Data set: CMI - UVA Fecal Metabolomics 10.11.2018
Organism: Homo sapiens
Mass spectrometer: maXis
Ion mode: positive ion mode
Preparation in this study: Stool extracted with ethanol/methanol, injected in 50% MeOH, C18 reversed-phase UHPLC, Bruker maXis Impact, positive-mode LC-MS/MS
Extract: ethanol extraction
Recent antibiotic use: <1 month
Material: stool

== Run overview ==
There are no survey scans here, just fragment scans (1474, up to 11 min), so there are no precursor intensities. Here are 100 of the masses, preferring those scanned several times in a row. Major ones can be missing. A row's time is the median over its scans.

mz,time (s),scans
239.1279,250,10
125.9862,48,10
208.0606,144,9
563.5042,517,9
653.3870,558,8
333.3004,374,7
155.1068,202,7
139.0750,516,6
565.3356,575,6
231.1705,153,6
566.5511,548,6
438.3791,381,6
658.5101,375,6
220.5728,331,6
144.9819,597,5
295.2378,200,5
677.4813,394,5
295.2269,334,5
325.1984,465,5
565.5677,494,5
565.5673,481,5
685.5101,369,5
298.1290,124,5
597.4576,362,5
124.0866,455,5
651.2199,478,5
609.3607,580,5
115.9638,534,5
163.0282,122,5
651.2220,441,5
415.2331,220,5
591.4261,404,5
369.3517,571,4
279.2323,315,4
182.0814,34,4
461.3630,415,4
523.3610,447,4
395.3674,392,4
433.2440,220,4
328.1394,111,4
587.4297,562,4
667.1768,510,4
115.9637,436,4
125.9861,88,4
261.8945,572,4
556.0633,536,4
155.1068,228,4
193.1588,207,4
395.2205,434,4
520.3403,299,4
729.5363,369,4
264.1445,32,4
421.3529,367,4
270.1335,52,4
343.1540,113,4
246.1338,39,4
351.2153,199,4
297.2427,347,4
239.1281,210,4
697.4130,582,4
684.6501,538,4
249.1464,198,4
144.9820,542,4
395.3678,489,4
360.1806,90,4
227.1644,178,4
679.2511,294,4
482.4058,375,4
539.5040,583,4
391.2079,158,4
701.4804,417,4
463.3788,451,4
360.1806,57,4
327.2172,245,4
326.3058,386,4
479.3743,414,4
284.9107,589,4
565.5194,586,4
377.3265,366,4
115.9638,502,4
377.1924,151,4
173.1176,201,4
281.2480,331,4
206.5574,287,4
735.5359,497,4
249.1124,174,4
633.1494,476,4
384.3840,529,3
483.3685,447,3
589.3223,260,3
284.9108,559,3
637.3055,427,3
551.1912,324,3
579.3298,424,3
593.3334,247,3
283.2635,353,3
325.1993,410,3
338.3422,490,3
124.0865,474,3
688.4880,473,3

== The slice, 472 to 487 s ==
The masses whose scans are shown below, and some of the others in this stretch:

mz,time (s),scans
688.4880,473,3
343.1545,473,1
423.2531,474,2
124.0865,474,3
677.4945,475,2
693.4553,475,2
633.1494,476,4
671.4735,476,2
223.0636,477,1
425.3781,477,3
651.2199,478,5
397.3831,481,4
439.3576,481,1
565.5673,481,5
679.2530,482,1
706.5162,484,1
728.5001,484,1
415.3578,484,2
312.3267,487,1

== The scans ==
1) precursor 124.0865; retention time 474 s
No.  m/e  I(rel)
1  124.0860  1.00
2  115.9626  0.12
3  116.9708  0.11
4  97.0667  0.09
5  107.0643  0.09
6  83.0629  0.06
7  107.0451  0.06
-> The ion is C6H10N3+. This scan alone may not settle the call.

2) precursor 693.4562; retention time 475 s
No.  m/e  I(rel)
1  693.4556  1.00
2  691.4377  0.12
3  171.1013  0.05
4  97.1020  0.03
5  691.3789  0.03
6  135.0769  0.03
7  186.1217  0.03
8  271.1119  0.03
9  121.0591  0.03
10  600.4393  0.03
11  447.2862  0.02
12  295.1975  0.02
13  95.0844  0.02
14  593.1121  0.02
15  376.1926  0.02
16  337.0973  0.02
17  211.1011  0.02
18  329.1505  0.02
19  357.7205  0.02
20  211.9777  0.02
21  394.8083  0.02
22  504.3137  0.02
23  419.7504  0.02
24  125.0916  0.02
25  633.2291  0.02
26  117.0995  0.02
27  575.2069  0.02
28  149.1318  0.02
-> The ion is C37H66NaO10+. This scan alone may not settle the call.

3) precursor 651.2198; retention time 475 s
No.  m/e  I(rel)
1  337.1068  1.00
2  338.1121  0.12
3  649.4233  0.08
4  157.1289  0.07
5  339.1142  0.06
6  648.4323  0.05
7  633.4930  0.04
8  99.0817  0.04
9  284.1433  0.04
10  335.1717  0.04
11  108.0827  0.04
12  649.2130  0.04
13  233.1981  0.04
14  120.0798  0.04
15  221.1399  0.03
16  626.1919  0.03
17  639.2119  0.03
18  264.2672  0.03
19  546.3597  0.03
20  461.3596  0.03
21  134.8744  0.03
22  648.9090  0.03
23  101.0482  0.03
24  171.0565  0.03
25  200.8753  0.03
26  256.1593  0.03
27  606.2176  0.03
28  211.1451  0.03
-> Best ion formula, uncertain: C36H36NaO10+.
Peak assignments:
  337.1068 C20H17O5+

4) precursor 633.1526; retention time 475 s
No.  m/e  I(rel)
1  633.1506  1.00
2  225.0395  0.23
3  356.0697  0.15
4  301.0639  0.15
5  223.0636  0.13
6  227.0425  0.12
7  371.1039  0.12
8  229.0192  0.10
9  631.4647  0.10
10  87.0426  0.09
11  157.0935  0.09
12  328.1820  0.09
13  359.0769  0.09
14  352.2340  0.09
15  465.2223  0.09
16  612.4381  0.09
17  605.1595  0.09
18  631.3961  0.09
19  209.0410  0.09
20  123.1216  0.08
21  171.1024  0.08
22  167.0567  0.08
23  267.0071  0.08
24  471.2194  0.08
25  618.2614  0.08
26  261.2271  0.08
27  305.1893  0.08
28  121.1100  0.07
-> Best ion formula, uncertain: C33H31Cl2N4O3S+. This scan alone may not settle the call.

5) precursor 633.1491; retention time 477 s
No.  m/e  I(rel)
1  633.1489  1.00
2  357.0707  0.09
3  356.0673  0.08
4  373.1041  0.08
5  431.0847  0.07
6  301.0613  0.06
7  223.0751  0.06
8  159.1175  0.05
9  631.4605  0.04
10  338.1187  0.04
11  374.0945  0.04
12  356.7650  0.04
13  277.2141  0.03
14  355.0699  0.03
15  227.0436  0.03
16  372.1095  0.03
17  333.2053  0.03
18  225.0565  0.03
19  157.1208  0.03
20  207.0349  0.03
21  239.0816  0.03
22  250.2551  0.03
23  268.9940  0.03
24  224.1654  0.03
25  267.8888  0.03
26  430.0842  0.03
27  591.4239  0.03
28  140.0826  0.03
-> Best ion formula, uncertain: C33H31Cl2N4O3S+. This scan alone may not settle the call.
Peak assignments:
  140.0826 C6H10N3O+
  159.1175 C12H15+
  207.0349 C7H12ClN2OS+
  225.0565 C6H14ClN4OS+
  372.1095 C19H19ClN3O3+
  373.1041 C27H17S+
  633.1489 C33H31Cl2N4O3S+ precursor

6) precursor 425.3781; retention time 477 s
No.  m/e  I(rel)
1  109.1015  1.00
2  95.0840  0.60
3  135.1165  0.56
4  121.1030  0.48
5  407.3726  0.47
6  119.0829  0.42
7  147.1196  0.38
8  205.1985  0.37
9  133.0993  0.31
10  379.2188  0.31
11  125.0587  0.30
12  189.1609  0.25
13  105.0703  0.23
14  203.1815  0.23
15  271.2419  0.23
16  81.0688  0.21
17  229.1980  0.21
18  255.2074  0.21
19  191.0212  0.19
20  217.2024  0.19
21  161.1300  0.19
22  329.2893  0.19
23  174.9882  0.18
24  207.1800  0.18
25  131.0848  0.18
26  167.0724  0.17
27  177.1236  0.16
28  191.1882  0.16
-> The ion is C30H49O+. Much of the strong signal is not assigned to this ion.

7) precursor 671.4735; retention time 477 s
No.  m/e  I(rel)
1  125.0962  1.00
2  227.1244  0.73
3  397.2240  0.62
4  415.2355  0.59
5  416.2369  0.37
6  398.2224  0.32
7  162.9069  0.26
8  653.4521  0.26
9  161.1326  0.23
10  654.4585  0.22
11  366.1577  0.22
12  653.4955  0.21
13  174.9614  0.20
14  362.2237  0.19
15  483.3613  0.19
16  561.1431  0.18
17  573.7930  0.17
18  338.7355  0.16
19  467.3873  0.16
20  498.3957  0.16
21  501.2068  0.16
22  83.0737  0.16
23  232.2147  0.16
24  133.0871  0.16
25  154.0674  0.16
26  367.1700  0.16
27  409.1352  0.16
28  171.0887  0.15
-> The ion is C37H67O10+. This scan alone may not settle the call. Much of the strong signal is not assigned to this ion.

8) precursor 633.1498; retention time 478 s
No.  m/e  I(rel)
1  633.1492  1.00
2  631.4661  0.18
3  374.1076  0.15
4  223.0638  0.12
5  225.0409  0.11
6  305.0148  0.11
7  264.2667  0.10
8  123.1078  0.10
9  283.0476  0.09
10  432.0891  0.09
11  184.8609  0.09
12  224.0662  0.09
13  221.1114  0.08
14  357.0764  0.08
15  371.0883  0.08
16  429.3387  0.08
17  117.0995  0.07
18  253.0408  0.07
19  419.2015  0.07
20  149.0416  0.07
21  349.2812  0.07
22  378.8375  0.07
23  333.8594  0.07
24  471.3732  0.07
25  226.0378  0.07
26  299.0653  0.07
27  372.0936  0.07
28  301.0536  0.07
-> Best ion formula, uncertain: C33H31Cl2N4O3S+. This scan alone may not settle the call.
Peak assignments:
  149.0416 C9H9S+
  226.0378 C9H9ClN3O2+
  299.0653 C18H16ClS+
  371.0883 C27H15S+
  419.2015 C30H27O2+
  633.1492 C33H31Cl2N4O3S+ precursor

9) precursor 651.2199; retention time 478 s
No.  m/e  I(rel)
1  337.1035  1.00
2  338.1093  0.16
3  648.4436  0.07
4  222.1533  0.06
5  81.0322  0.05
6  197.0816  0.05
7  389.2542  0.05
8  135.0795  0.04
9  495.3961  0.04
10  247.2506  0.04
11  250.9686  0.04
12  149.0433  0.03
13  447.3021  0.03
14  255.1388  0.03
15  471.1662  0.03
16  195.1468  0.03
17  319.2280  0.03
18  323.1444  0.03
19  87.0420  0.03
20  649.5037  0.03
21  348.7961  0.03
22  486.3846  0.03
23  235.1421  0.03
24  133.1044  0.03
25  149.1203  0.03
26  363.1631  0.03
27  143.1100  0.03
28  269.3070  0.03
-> Best ion formula, uncertain: C36H36NaO10+.
Peak assignments:
  135.0795 C9H11O+
  197.0816 C10H13O4+
  337.1035 C18H18NaO5+

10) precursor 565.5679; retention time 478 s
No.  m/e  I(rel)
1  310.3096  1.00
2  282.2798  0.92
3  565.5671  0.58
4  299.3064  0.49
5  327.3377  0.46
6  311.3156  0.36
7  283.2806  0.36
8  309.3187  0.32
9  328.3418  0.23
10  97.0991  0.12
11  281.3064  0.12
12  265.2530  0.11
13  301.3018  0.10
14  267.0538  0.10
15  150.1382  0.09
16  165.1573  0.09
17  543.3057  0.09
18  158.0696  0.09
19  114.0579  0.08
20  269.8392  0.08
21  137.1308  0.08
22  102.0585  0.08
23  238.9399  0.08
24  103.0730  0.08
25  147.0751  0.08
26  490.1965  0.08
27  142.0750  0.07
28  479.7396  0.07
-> Ion C36H73N2O2+, likely [M+H]+ of C36H72N2O2; structure open.
Chance of each structure for C36H72N2O2 [M+H]+:
  N-[2-(hexadecanoylamino)ethyl]octadecanamide, CCCCCCCCCCCCCCCCCC(=O)NCCNC(=O)CCCCCCCCCCCCCCC (31%)
  N-[4-(hexadecanoylamino)butyl]hexadecanamide, CCCCCCCCCCCCCCCC(=O)NCCCCNC(=O)CCCCCCCCCCCCCCC (26%)
  something else (43%)
Peak assignments:
  265.2530 C18H33O+
  282.2798 C18H36NO+
  299.3064 C18H39N2O+
  310.3096 C20H40NO+
  327.3377 C20H43N2O+
  565.5671 C36H73N2O2+ precursor

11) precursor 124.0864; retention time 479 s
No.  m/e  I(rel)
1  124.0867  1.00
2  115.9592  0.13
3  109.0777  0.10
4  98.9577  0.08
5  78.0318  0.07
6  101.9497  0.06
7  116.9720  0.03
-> Likely inorganic or metal-containing ion. This scan alone may not settle the call.

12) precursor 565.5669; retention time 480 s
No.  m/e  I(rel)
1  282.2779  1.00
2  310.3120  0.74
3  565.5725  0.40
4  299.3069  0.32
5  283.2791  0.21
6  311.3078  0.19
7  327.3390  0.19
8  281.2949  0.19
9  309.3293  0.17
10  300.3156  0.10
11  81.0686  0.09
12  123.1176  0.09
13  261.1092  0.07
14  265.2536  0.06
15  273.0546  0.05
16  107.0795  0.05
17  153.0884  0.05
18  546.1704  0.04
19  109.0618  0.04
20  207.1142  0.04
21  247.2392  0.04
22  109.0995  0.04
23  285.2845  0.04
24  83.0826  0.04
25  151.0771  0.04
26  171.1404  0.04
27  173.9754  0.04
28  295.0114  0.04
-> Ion C36H73N2O2+, likely [M+H]+ of C36H72N2O2; structure open.

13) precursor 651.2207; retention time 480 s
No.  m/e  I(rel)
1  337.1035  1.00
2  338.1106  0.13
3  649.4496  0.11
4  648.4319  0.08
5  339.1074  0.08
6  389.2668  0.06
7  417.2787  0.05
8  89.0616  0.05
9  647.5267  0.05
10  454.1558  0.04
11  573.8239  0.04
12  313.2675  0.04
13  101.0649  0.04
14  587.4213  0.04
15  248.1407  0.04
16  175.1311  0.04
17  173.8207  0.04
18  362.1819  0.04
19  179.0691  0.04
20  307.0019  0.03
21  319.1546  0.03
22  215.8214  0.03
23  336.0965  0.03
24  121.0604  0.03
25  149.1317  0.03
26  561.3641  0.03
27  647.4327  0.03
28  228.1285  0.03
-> Best ion formula, uncertain: C36H36NaO10+.
Peak assignments:
  337.1035 C18H18NaO5+

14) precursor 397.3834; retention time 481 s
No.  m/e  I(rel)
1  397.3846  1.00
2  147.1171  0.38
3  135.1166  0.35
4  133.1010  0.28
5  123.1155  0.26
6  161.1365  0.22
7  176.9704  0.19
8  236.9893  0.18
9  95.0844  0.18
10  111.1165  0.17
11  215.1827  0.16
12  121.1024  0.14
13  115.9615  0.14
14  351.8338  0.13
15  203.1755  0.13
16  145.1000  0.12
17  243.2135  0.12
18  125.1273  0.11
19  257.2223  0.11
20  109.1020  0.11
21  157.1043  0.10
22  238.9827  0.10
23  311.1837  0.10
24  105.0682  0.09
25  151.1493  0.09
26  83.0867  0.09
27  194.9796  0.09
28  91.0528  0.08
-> Best ion formula, uncertain: C29H49+.

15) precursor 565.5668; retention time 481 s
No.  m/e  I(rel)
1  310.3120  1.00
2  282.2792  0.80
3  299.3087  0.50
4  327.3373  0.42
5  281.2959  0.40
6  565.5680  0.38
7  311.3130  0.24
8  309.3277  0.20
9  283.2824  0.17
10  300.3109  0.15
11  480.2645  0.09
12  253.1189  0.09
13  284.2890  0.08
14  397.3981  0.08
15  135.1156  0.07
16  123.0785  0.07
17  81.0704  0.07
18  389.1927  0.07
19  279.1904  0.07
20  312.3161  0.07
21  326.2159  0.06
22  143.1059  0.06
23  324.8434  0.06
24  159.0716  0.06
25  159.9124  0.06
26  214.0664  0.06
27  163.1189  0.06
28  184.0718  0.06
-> The ion is C36H73N2O2+. This scan alone may not settle the call.

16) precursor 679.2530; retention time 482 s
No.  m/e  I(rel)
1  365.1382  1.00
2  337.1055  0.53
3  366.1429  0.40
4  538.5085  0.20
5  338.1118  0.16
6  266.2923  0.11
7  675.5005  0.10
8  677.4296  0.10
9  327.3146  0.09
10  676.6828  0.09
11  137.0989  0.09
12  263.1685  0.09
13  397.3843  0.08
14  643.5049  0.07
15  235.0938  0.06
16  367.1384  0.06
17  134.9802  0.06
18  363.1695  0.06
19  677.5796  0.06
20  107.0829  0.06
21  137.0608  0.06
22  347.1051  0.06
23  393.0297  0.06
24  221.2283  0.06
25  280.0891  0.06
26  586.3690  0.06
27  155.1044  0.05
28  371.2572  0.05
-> Best ion formula, uncertain: C36H35N6O8+. This scan alone may not settle the call.
Peak assignments:
  235.0938 C9H11N6O2+
  280.0891 C7H14N5O7+
  363.1695 C22H23N2O3+

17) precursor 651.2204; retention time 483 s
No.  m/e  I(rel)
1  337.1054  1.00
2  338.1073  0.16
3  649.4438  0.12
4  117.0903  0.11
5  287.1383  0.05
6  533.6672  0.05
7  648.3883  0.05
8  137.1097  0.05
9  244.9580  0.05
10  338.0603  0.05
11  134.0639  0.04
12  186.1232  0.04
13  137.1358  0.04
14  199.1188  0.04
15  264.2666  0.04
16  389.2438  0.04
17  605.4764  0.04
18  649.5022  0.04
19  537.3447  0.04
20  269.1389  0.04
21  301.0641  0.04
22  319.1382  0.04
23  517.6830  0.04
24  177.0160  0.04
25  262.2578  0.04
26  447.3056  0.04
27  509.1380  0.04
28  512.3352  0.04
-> Best ion formula, uncertain: C36H36NaO10+.
Peak assignments:
  117.0903 C6H13O2+
  337.1054 C18H18NaO5+

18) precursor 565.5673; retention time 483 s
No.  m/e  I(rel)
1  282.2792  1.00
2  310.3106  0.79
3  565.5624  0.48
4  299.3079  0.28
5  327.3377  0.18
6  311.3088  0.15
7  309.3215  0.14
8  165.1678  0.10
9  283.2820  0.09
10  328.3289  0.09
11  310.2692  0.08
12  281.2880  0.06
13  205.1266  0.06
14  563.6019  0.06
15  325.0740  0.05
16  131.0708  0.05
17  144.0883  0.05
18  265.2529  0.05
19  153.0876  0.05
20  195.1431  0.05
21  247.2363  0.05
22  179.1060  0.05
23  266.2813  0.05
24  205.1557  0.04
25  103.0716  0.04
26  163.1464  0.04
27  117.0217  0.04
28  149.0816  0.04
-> [M+H]+ of C36H72N2O2; probably N-[2-(hexadecanoylamino)ethyl]octadecanamide, CCCCCCCCCCCCCCCCCC(=O)NCCNC(=O)CCCCCCCCCCCCCCC or a near isomer. This scan alone may not settle the call.
Peak assignments:
  179.1060 C11H15O2+
  265.2529 C18H33O+
  282.2792 C18H36NO+
  310.3106 C20H40NO+
  327.3377 C20H43N2O+
  565.5624 C36H73N2O2+ precursor

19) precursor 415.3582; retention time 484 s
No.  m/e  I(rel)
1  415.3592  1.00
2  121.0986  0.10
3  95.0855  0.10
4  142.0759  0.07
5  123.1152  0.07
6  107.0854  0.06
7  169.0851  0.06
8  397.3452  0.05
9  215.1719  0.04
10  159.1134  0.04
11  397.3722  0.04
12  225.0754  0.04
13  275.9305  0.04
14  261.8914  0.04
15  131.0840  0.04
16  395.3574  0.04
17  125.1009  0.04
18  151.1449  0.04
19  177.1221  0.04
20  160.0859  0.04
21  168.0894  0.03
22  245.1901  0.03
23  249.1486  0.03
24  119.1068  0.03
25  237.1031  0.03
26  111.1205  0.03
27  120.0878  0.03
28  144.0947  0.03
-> Best ion formula, uncertain: C28H47O2+.

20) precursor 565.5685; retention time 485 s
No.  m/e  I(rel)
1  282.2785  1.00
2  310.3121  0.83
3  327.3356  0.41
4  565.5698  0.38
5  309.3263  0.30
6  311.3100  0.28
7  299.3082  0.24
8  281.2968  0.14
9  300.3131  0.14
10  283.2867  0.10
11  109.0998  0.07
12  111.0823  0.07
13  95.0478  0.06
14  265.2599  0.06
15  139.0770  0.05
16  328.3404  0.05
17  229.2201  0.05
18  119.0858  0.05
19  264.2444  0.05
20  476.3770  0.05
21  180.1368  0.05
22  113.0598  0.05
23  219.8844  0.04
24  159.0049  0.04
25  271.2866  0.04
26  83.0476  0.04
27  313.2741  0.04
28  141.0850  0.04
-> [M+H]+ of C36H72N2O2; probably N-[2-(hexadecanoylamino)ethyl]octadecanamide, CCCCCCCCCCCCCCCCCC(=O)NCCNC(=O)CCCCCCCCCCCCCCC or a near isomer. Likely class: Fatty Acyls. This scan alone may not settle the call.
Peak assignments:
  113.0598 C6H9O2+
  119.0858 C9H11+
  282.2785 C18H36NO+
  309.3263 C20H41N2+
  327.3356 C20H43N2O+
  565.5698 C36H73N2O2+ precursor

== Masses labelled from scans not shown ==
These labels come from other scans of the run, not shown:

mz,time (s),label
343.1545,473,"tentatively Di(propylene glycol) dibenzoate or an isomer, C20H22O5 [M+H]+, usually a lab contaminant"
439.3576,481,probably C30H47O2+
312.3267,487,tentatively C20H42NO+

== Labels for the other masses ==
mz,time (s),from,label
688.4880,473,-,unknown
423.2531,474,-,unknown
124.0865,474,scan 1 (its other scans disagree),probably C6H10N3+
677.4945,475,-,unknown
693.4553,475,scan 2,probably C37H66NaO10+
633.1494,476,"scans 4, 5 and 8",tentatively C33H31Cl2N4O3S+
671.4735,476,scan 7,probably C37H67O10+ (the spectrum may be mixed)
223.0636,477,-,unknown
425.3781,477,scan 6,probably C30H49O+ (the spectrum may be mixed)
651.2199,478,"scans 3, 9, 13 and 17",tentatively C36H36NaO10+
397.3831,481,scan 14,tentatively C29H49+
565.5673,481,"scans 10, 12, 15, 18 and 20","likely N-[2-(hexadecanoylamino)ethyl]octadecanamide or an isomer, C36H72N2O2 [M+H]+, usually a lab contaminant"
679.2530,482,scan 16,tentatively C36H35N6O8+
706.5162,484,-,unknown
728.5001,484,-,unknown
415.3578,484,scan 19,tentatively C28H47O2+